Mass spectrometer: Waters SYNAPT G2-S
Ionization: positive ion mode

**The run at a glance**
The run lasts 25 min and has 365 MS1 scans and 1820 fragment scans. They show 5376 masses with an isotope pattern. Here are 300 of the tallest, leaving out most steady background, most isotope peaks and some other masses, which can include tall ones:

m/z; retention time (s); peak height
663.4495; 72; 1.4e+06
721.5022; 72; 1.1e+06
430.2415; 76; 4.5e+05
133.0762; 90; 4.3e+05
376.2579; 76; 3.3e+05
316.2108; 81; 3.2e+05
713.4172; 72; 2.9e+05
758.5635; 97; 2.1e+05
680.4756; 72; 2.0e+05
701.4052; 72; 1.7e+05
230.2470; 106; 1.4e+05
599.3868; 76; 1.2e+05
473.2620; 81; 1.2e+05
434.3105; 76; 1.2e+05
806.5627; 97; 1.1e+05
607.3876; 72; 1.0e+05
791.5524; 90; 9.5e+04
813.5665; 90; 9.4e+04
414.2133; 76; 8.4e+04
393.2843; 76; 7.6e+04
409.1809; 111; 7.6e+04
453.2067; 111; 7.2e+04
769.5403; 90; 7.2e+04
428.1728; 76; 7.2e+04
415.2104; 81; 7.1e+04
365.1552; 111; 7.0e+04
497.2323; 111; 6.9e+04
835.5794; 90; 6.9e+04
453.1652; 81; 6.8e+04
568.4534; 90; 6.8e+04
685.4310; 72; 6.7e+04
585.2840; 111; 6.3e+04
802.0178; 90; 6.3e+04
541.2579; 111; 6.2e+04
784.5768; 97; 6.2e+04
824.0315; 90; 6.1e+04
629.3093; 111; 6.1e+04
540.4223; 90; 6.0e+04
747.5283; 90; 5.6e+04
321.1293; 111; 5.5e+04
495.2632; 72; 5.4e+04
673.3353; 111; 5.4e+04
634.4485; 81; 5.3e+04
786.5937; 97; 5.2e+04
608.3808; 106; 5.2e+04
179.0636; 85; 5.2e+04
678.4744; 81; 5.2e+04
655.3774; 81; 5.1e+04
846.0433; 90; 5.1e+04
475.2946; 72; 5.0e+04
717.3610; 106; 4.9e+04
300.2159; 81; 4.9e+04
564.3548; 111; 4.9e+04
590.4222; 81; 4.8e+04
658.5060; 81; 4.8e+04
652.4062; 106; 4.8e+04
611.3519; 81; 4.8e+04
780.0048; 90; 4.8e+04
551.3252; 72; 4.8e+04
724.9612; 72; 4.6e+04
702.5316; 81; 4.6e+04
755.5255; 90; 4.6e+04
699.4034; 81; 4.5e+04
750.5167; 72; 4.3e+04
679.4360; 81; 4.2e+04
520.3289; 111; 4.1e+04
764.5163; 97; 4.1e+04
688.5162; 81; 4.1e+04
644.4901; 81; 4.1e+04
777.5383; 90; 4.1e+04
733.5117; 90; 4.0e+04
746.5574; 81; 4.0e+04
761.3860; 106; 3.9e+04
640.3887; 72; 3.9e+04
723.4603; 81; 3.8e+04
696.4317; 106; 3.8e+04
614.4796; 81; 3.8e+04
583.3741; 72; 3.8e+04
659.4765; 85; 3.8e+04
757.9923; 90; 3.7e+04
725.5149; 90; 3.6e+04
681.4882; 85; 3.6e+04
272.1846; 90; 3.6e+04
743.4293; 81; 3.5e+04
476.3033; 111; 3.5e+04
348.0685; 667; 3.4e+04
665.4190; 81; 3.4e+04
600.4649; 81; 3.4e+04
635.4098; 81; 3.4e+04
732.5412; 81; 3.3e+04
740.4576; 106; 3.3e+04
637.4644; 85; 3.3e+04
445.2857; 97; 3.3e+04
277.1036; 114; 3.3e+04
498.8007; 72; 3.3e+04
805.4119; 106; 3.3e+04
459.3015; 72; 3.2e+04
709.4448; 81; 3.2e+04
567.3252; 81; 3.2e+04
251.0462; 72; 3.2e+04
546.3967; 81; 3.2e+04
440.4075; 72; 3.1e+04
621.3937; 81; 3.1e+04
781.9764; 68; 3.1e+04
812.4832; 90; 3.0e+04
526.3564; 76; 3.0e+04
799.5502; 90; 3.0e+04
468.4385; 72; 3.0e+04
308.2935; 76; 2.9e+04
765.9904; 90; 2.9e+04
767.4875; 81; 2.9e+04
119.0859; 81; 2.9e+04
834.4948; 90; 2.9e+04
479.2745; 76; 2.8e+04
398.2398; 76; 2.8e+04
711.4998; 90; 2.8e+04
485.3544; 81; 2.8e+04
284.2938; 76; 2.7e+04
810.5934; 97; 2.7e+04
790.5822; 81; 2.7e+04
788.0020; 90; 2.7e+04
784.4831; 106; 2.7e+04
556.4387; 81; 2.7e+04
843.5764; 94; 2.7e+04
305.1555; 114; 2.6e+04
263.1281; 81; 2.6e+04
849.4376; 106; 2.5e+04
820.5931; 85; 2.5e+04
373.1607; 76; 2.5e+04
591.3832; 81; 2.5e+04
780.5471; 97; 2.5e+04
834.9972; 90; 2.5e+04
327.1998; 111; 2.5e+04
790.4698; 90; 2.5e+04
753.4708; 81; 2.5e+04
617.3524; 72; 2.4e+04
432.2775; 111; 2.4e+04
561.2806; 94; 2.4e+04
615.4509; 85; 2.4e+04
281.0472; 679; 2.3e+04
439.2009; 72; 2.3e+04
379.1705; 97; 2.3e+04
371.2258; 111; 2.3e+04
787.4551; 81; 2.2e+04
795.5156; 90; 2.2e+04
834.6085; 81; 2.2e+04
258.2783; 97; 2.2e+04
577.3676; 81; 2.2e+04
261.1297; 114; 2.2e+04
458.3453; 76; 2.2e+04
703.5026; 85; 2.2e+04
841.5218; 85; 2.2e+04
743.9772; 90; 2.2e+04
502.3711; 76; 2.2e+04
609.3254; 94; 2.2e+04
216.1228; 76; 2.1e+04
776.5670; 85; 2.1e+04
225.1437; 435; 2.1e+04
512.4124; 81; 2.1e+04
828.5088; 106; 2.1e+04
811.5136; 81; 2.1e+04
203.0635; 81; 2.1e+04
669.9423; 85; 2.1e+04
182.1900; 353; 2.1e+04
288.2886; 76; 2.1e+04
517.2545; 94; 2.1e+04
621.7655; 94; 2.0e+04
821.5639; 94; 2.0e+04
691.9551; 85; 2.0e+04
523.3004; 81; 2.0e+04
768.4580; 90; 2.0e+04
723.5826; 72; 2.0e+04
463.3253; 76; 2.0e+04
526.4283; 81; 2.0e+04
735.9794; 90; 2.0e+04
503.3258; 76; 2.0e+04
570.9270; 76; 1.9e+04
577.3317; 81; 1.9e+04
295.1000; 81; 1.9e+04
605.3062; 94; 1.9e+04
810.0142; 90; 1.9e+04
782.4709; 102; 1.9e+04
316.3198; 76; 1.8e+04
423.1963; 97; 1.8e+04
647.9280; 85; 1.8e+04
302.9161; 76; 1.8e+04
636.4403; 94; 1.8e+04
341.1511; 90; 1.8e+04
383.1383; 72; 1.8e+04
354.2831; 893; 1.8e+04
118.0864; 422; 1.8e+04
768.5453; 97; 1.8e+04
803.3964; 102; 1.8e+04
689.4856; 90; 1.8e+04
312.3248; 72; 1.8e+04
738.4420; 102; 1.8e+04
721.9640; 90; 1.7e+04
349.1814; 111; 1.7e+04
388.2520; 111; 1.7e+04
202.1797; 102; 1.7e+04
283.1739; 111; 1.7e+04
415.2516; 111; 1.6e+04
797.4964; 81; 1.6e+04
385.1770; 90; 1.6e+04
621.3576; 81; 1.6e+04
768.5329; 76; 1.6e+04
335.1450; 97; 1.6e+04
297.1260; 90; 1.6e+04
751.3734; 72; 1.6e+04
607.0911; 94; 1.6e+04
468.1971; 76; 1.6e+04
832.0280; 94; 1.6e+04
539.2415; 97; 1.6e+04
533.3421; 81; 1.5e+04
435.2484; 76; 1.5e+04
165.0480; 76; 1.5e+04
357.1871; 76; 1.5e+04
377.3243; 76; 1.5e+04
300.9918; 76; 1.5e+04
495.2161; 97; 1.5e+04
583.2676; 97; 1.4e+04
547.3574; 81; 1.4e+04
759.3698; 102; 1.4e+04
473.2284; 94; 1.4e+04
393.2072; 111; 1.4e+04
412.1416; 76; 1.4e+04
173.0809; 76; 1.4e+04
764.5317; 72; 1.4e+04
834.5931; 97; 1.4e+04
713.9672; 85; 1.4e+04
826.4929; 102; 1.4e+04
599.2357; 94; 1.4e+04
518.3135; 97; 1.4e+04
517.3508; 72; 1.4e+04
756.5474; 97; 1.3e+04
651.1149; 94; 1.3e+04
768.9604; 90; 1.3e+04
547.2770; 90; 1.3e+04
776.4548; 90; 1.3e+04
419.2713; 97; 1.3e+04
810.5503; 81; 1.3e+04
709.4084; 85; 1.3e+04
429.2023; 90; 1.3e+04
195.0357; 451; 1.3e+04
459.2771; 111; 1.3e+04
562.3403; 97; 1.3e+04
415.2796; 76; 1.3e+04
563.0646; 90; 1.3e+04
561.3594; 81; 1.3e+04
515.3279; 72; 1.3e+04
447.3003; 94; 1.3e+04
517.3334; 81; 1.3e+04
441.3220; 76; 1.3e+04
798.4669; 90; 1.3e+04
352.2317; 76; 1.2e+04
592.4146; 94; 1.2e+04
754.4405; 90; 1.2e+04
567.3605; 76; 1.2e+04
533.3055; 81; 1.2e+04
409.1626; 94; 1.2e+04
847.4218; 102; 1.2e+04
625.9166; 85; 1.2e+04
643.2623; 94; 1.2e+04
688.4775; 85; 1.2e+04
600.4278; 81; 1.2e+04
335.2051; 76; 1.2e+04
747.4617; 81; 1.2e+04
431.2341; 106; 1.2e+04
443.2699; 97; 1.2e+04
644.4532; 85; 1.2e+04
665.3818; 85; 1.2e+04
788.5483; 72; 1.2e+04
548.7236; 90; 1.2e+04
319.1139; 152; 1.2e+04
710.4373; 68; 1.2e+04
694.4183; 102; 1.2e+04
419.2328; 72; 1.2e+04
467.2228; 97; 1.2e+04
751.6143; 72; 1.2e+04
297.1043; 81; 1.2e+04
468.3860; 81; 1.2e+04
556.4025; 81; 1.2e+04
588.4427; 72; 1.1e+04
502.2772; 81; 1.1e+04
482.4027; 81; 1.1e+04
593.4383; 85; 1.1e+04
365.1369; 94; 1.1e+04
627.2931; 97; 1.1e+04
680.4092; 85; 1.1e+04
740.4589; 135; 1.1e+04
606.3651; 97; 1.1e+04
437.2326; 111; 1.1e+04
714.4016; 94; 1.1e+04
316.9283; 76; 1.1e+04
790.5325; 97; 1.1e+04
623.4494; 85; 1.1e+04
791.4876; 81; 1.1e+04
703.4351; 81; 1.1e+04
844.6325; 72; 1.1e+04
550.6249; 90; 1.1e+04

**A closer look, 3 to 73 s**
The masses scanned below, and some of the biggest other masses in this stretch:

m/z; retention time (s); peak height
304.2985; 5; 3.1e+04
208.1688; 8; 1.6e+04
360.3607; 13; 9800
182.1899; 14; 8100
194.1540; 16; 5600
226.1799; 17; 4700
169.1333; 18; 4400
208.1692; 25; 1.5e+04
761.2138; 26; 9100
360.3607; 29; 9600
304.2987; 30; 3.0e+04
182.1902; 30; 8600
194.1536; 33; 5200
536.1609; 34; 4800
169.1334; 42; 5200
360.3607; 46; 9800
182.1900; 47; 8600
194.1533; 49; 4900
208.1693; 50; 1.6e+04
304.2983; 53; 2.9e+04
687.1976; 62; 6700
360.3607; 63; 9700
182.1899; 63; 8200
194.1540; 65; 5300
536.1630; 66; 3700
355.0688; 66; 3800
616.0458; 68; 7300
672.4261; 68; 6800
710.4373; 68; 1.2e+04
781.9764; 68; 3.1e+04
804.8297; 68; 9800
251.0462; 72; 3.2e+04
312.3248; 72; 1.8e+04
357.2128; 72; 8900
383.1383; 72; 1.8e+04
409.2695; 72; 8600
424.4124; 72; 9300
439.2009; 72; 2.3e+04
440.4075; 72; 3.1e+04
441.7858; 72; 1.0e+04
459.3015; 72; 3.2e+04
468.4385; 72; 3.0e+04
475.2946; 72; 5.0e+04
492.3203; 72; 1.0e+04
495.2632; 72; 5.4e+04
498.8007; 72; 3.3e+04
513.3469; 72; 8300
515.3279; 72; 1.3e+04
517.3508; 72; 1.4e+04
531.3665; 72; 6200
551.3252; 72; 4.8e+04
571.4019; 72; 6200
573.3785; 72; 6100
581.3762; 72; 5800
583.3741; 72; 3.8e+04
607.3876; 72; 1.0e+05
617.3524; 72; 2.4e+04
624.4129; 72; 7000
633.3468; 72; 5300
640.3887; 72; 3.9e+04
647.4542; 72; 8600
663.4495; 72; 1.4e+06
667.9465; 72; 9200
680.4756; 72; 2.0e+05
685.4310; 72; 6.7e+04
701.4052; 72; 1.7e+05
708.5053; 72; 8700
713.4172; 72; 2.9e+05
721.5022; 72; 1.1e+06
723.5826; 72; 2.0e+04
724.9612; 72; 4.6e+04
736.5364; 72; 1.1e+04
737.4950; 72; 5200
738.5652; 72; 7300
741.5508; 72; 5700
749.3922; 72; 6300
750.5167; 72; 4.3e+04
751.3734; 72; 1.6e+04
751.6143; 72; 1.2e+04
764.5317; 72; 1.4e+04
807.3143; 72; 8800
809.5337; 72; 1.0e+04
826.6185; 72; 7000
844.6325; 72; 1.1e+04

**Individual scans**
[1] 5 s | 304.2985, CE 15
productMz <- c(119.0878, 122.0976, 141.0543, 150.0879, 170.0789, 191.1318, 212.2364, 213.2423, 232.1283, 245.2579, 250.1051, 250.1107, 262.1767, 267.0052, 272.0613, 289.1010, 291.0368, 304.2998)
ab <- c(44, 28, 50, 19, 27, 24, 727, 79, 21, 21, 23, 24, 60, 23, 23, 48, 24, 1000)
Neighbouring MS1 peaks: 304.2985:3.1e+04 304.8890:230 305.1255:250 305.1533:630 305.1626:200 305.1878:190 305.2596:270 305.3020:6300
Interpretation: [M]+ of C21H38N; a weak lead is Benzododecinium, CCCCCCCCCCCC[N+](C)(C)Cc1ccccc1 or something close to it.

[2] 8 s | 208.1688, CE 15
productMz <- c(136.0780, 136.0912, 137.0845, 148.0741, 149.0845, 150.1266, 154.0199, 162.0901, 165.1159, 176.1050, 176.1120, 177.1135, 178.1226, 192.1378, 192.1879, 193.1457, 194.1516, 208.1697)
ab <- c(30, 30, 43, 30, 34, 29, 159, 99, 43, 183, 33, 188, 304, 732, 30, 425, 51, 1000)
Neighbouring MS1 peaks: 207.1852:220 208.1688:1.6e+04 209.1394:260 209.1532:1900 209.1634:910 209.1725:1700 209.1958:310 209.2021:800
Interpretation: Fragments: 192.1378 C12H18NO+, 178.1226 C11H16NO+. Ion formula probably C13H22NO+.
Structure candidates for C13H21NO [M+H]+, most likely first:
- CC(C)(C)c1ccc(O)c(C(C)(C)C)n1 (in silico) (0.13)
- not listed (0.87)

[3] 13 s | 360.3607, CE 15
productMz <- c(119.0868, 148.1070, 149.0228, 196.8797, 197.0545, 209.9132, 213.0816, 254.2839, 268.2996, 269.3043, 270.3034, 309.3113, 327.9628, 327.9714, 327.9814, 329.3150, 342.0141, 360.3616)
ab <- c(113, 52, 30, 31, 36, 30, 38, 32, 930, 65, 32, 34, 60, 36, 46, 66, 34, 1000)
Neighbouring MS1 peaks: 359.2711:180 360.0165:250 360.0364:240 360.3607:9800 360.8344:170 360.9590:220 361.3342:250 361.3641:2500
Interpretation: Fragment formulas: 268.2996 C18H38N+, 119.0868 C9H11+. [M]+ of C25H46N; a weak lead is Cetalkonium, CCCCCCCCCCCCCCCC[N+](C)(C)Cc1ccccc1 or something close to it.

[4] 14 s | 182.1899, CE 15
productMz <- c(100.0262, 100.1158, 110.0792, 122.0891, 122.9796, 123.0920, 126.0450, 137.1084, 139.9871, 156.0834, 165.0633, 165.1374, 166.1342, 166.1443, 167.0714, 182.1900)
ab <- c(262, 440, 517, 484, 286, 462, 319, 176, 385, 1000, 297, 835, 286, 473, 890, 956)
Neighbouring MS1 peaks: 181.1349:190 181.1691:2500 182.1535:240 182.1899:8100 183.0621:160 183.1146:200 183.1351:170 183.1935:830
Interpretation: Ion formula probably C12H24N+. Some main peaks are unassigned, so the spectrum may be mixed.

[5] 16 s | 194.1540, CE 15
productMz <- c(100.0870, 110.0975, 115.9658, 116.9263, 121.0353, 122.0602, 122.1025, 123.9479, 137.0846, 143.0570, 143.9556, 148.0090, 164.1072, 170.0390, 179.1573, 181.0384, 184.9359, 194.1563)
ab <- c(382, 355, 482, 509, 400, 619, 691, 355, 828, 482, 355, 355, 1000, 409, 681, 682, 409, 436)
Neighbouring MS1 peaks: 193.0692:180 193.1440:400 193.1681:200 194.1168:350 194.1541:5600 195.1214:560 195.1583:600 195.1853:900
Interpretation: Fragments with one fitting formula: 110.0975 C7H12N+. Formula: undetermined. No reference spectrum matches.

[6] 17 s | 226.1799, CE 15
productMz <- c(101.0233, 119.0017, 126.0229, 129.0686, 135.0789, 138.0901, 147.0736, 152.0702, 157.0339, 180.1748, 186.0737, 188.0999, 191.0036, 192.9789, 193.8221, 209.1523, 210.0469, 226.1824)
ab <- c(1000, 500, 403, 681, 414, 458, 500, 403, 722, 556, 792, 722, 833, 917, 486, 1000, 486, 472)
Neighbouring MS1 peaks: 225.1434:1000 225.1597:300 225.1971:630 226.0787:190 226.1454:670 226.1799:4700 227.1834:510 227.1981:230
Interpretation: Precursor loses CH2O2 to 180.1748. Ion formula probably C13H24NO2+. Some main peaks are unassigned, so the spectrum may be mixed.

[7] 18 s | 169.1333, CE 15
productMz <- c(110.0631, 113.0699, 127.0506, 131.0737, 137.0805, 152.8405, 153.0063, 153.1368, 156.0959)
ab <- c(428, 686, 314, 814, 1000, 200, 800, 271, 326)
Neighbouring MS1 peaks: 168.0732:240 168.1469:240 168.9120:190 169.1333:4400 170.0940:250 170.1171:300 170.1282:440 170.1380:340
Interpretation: Ion formula probably C9H17N2O+. This scan alone may not settle the call. Some main peaks are unassigned, so the spectrum may be mixed.

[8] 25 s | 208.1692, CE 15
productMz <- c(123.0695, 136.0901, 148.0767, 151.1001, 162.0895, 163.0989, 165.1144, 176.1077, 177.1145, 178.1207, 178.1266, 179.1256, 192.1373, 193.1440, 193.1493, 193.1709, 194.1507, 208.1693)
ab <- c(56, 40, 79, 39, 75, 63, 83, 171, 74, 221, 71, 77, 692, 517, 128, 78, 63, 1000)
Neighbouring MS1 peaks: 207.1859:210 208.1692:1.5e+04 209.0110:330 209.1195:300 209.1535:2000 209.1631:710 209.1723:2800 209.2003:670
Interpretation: Ion formula probably C13H22NO+. This ion alone may not settle the call.

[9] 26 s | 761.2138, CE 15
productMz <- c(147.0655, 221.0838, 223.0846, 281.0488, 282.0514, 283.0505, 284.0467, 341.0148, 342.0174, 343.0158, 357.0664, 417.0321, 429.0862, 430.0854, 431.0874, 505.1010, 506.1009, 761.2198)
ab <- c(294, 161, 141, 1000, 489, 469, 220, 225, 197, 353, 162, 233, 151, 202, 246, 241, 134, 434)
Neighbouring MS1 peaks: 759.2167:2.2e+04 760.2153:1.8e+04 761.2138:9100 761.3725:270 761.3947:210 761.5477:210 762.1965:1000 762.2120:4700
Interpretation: Likely siloxane background ion. This scan alone may not settle the call.

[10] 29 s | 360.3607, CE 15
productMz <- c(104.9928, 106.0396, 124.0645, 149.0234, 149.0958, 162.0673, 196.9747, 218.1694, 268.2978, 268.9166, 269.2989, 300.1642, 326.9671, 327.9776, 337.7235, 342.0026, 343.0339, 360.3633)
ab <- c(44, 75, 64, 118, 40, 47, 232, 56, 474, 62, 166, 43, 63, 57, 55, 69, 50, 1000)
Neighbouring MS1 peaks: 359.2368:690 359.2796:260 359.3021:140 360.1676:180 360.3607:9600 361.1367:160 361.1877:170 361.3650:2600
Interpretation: Ion formula probably C25H46N+.

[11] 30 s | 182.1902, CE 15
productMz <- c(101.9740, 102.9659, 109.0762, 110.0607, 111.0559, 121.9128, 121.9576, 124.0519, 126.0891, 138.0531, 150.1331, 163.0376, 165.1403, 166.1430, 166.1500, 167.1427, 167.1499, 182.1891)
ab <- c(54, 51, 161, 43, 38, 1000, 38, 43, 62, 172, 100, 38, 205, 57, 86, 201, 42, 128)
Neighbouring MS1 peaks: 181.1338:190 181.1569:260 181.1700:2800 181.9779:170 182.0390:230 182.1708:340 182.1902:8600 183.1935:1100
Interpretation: Ion formula probably C12H24N+. Some main peaks are unassigned, so the spectrum may be mixed.

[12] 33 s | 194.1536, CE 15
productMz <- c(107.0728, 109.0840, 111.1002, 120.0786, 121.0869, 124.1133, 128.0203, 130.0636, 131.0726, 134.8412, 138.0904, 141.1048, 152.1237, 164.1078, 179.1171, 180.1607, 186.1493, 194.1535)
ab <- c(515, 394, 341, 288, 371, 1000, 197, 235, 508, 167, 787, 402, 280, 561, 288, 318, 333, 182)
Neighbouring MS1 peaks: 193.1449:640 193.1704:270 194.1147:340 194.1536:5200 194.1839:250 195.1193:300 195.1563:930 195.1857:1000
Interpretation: Fragments: 164.1078 C10H14NO+, 138.0904 C8H12NO+, 124.1133 C8H14N+. Ion formula probably C12H20NO+.

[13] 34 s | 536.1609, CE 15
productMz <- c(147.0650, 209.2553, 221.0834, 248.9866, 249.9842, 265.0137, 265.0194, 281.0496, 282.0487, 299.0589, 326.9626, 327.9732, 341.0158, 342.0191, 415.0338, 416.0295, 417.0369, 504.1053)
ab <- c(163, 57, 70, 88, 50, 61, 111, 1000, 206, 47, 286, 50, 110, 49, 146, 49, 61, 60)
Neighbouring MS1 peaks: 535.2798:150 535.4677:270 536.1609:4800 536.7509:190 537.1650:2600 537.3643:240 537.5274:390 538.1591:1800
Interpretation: Likely siloxane background ion.

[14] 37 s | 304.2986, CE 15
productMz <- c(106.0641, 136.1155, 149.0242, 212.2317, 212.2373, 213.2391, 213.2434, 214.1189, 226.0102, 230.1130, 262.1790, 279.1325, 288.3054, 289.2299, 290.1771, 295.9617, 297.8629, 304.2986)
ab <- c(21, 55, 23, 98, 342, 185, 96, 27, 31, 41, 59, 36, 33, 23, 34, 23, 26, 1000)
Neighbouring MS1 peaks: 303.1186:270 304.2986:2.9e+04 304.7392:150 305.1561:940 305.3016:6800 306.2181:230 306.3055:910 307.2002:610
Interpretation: Fragments: 212.2373 C14H30N+, 106.0641 C7H8N+. Ion formula probably C21H38N+.

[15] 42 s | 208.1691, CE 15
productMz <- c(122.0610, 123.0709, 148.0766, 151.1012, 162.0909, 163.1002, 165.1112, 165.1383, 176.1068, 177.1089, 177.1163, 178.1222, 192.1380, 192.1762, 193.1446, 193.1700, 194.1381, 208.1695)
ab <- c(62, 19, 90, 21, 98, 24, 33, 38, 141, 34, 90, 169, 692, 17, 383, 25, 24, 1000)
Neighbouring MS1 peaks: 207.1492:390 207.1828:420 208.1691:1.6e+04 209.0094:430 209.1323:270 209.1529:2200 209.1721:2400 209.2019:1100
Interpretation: Ion formula probably C13H22NO+. This ion alone may not settle the call.

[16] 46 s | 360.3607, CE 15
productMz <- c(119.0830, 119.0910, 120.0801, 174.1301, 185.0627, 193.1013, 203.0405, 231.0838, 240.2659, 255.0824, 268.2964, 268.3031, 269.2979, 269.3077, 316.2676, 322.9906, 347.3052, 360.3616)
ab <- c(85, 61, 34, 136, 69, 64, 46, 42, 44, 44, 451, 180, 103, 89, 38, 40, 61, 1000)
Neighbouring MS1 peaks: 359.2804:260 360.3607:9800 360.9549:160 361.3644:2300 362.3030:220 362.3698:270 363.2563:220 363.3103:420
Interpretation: Ion formula probably C25H46N+.

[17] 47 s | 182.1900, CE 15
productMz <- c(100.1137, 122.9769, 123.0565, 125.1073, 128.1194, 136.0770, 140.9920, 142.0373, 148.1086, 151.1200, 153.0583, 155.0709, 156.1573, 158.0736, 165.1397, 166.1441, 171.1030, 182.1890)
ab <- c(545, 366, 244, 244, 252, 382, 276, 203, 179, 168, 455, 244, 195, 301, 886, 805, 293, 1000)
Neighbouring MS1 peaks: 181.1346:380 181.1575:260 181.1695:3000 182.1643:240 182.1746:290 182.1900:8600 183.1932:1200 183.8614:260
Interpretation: Formula: undetermined. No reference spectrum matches.

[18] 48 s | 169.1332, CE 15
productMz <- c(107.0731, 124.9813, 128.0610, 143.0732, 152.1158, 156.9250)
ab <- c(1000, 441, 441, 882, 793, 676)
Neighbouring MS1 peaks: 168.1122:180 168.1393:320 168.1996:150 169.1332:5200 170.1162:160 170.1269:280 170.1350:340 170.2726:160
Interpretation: Ion formula probably C9H17N2O+. This scan alone may not settle the call. Some main peaks are unassigned, so the spectrum may be mixed.

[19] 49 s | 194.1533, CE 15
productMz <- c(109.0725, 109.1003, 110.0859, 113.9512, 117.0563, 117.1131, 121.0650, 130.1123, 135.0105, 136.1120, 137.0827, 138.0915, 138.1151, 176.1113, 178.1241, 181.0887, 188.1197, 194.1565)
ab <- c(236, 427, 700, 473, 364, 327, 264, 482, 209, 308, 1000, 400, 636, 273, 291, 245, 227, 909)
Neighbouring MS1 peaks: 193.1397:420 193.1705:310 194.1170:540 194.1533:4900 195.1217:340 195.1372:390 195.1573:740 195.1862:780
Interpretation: Precursor loses C4H8 to 138.0915. Fragments with one fitting formula: 136.1120 C9H14N+. Formula: undetermined. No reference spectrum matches.

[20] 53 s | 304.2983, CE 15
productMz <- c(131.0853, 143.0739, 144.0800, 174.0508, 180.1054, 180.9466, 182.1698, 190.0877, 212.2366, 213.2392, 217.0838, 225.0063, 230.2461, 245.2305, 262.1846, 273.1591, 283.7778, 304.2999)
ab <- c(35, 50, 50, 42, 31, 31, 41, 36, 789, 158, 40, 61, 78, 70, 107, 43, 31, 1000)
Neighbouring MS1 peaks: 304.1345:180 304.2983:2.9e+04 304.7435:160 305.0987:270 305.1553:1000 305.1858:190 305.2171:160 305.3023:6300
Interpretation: Fragment formulas: 212.2366 C14H30N+, 131.0853 C10H11+. [M]+ of C21H38N; a weak lead is Benzododecinium, CCCCCCCCCCCC[N+](C)(C)Cc1ccccc1 or something close to it. Likely class: Benzene and substituted derivatives.
Structure candidates for C21H38N [M]+, most likely first:
- Benzododecinium, CCCCCCCCCCCC[N+](C)(C)Cc1ccccc1 (0.32)
- not listed (0.68)

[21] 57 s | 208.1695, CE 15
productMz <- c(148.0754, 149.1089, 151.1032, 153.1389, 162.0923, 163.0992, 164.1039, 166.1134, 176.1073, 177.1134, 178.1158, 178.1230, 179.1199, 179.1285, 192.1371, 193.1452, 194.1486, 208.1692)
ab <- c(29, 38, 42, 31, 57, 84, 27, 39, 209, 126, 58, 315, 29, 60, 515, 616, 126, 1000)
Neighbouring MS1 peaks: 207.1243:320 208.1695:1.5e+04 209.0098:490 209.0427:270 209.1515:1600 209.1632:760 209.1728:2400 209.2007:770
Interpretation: Ion formula probably C13H22NO+. This ion alone may not settle the call.

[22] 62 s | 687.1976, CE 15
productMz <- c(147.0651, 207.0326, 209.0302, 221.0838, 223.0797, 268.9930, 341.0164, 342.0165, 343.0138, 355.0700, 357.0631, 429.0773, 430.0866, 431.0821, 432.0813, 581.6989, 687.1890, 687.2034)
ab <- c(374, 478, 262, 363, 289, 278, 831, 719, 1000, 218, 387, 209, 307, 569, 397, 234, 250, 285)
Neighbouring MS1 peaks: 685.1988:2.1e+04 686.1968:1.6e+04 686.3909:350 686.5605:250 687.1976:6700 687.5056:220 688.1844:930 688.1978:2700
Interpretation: Likely siloxane background ion. This scan alone may not settle the call.

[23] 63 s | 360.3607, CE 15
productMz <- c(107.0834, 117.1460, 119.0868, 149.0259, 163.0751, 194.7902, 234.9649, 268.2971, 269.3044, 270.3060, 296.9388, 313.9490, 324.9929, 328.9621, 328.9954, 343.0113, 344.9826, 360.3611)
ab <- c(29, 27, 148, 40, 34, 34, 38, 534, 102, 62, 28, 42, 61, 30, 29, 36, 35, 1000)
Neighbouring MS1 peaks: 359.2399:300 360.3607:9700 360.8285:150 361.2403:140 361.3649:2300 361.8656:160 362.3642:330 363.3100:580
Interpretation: Ion formula probably C25H46N+.

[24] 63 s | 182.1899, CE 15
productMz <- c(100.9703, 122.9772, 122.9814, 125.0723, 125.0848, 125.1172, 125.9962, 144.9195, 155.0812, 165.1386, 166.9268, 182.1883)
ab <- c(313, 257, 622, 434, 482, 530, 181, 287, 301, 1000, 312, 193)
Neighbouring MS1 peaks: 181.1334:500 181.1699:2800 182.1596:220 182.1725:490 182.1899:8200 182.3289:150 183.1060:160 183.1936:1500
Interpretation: Ion formula probably C12H24N+. Some main peaks are unassigned, so the spectrum may be mixed.

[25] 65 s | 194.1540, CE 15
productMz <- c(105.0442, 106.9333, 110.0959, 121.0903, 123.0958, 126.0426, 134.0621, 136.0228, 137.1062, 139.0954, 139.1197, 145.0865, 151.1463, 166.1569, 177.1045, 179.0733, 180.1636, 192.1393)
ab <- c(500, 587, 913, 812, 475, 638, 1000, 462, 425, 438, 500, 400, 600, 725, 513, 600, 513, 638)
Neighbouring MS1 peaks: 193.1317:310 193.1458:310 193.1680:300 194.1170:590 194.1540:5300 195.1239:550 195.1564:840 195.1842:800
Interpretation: Ion formula probably C12H20NO+. This scan alone may not settle the call. Some main peaks are unassigned, so the spectrum may be mixed.

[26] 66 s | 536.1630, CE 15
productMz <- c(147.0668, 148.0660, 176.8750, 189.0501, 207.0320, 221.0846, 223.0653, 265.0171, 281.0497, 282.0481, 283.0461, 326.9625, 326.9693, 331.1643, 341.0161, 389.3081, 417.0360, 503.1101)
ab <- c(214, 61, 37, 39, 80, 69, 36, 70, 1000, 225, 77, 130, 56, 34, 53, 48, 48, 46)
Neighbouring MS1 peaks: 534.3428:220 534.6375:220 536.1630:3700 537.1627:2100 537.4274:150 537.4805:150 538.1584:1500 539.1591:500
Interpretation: Likely siloxane background ion.

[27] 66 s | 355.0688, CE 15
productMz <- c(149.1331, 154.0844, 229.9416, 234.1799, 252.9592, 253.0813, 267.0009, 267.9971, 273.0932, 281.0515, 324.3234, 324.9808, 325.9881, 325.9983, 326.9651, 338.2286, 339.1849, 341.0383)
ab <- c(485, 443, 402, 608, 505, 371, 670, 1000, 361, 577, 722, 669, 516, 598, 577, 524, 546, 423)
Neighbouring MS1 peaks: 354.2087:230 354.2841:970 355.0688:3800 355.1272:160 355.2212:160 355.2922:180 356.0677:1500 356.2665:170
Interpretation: Fragments with one fitting formula: 149.1331 C11H17+. Formula: undetermined. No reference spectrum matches.

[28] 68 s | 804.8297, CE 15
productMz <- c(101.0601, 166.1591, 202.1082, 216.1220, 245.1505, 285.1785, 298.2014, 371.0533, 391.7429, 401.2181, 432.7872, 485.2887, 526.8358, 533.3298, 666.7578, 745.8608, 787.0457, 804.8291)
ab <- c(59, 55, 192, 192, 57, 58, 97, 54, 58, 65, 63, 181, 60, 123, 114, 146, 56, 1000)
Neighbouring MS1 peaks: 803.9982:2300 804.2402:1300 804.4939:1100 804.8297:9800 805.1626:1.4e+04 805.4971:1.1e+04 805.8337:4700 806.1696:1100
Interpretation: Fragments with one fitting formula: 166.1591 C11H20N+. Formula: undetermined. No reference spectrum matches. The spectrum may be mixed.

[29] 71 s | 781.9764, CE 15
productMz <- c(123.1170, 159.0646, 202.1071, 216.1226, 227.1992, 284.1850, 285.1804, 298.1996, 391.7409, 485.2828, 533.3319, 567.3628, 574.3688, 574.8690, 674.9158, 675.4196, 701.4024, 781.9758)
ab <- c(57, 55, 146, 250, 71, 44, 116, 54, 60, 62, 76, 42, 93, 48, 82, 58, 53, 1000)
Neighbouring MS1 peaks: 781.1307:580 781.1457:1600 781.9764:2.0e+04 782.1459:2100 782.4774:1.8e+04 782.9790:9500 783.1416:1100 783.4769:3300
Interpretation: Fragments with one fitting formula: 123.1170 C9H15+. Formula: undetermined. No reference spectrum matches. The spectrum may be mixed.

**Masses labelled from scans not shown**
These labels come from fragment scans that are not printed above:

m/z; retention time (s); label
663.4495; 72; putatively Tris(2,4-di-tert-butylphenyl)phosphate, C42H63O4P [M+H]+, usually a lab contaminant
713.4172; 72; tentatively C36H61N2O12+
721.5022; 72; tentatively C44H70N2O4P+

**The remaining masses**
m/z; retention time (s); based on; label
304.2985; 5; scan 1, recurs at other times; tentatively Benzododecinium or an isomer, C21H38N [M]+, usually a lab contaminant (perhaps background, or a peak's tail)
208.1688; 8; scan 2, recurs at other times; tentatively C13H22NO+ (perhaps background, or a peak's tail)
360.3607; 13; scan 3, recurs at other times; tentatively Cetalkonium or an isomer, C25H46N [M]+, usually a lab contaminant (perhaps background, or a peak's tail)
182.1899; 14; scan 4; tentatively C12H24N+ (the spectrum may be mixed)
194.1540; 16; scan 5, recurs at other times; no label (perhaps background, or a peak's tail)
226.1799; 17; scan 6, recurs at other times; tentatively C13H24NO2+ (the spectrum may be mixed) (perhaps background, or a peak's tail)
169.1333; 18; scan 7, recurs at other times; tentatively C9H17N2O+ (the spectrum may be mixed) (perhaps background, or a peak's tail)
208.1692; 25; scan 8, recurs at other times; tentatively C13H22NO+ (perhaps background, or a peak's tail)
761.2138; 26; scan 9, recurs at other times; probably a siloxane background ion (perhaps background, or a peak's tail)
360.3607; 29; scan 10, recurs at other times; tentatively C25H46N+ (perhaps background, or a peak's tail)
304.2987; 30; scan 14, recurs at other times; tentatively C21H38N+ (perhaps background, or a peak's tail)
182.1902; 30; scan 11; tentatively C12H24N+ (the spectrum may be mixed)
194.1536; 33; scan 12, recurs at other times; tentatively C12H20NO+ (perhaps background, or a peak's tail)
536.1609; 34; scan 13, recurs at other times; probably a siloxane background ion (perhaps background, or a peak's tail)
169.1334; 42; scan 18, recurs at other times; tentatively C9H17N2O+ (the spectrum may be mixed) (perhaps background, or a peak's tail)
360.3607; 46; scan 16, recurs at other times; tentatively C25H46N+ (perhaps background, or a peak's tail)
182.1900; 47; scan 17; no label
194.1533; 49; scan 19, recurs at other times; no label (perhaps background, or a peak's tail)
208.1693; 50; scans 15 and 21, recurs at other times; tentatively C13H22NO+ (perhaps background, or a peak's tail)
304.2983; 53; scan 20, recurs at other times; tentatively Benzododecinium or an isomer, C21H38N [M]+, usually a lab contaminant (perhaps background, or a peak's tail)
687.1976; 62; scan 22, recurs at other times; probably a siloxane background ion (perhaps background, or a peak's tail)
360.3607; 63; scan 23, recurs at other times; tentatively C25H46N+ (perhaps background, or a peak's tail)
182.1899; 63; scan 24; tentatively C12H24N+ (the spectrum may be mixed)
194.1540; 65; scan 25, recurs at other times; tentatively C12H20NO+ (the spectrum may be mixed) (perhaps background, or a peak's tail)
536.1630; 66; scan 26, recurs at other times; probably a siloxane background ion (perhaps background, or a peak's tail)
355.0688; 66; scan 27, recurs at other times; no label (perhaps background, or a peak's tail)
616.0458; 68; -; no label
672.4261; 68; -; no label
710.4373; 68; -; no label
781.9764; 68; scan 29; no label
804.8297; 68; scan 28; no label
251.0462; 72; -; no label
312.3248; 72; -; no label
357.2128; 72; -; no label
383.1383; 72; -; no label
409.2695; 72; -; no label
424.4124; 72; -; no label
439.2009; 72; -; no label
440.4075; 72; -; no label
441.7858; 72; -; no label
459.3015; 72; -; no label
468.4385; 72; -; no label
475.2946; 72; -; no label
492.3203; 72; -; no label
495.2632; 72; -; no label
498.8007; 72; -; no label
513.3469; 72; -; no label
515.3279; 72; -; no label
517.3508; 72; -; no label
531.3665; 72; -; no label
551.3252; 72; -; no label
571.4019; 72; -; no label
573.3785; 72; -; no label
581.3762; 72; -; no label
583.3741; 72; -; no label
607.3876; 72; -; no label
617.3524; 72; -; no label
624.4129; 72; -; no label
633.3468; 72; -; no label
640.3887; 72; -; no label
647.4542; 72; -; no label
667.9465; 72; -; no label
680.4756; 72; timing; probably [M+NH4]+ of the molecule that gives 663.4495 (putatively Tris(2,4-di-tert-butylphenyl)phosphate), usually a lab contaminant
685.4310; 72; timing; probably [M+Na]+ of the molecule that gives 663.4495 (putatively Tris(2,4-di-tert-butylphenyl)phosphate), usually a lab contaminant
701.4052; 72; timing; probably [M+K]+ of the molecule that gives 663.4495 (putatively Tris(2,4-di-tert-butylphenyl)phosphate), usually a lab contaminant
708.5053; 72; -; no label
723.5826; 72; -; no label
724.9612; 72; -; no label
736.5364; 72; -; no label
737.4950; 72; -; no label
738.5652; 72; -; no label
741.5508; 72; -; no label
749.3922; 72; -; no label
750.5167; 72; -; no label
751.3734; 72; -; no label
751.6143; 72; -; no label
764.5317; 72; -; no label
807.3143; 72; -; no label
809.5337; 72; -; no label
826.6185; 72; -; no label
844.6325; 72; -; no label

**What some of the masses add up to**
- At 72 s, 4 masses probably come from one molecule, putatively Tris(2,4-di-tert-butylphenyl)phosphate (C42H63O4P), usually a lab contaminant: 663.4495 [M+H]+, 685.4310 [M+Na]+, 680.4756 [M+NH4]+ and 701.4052 [M+K]+.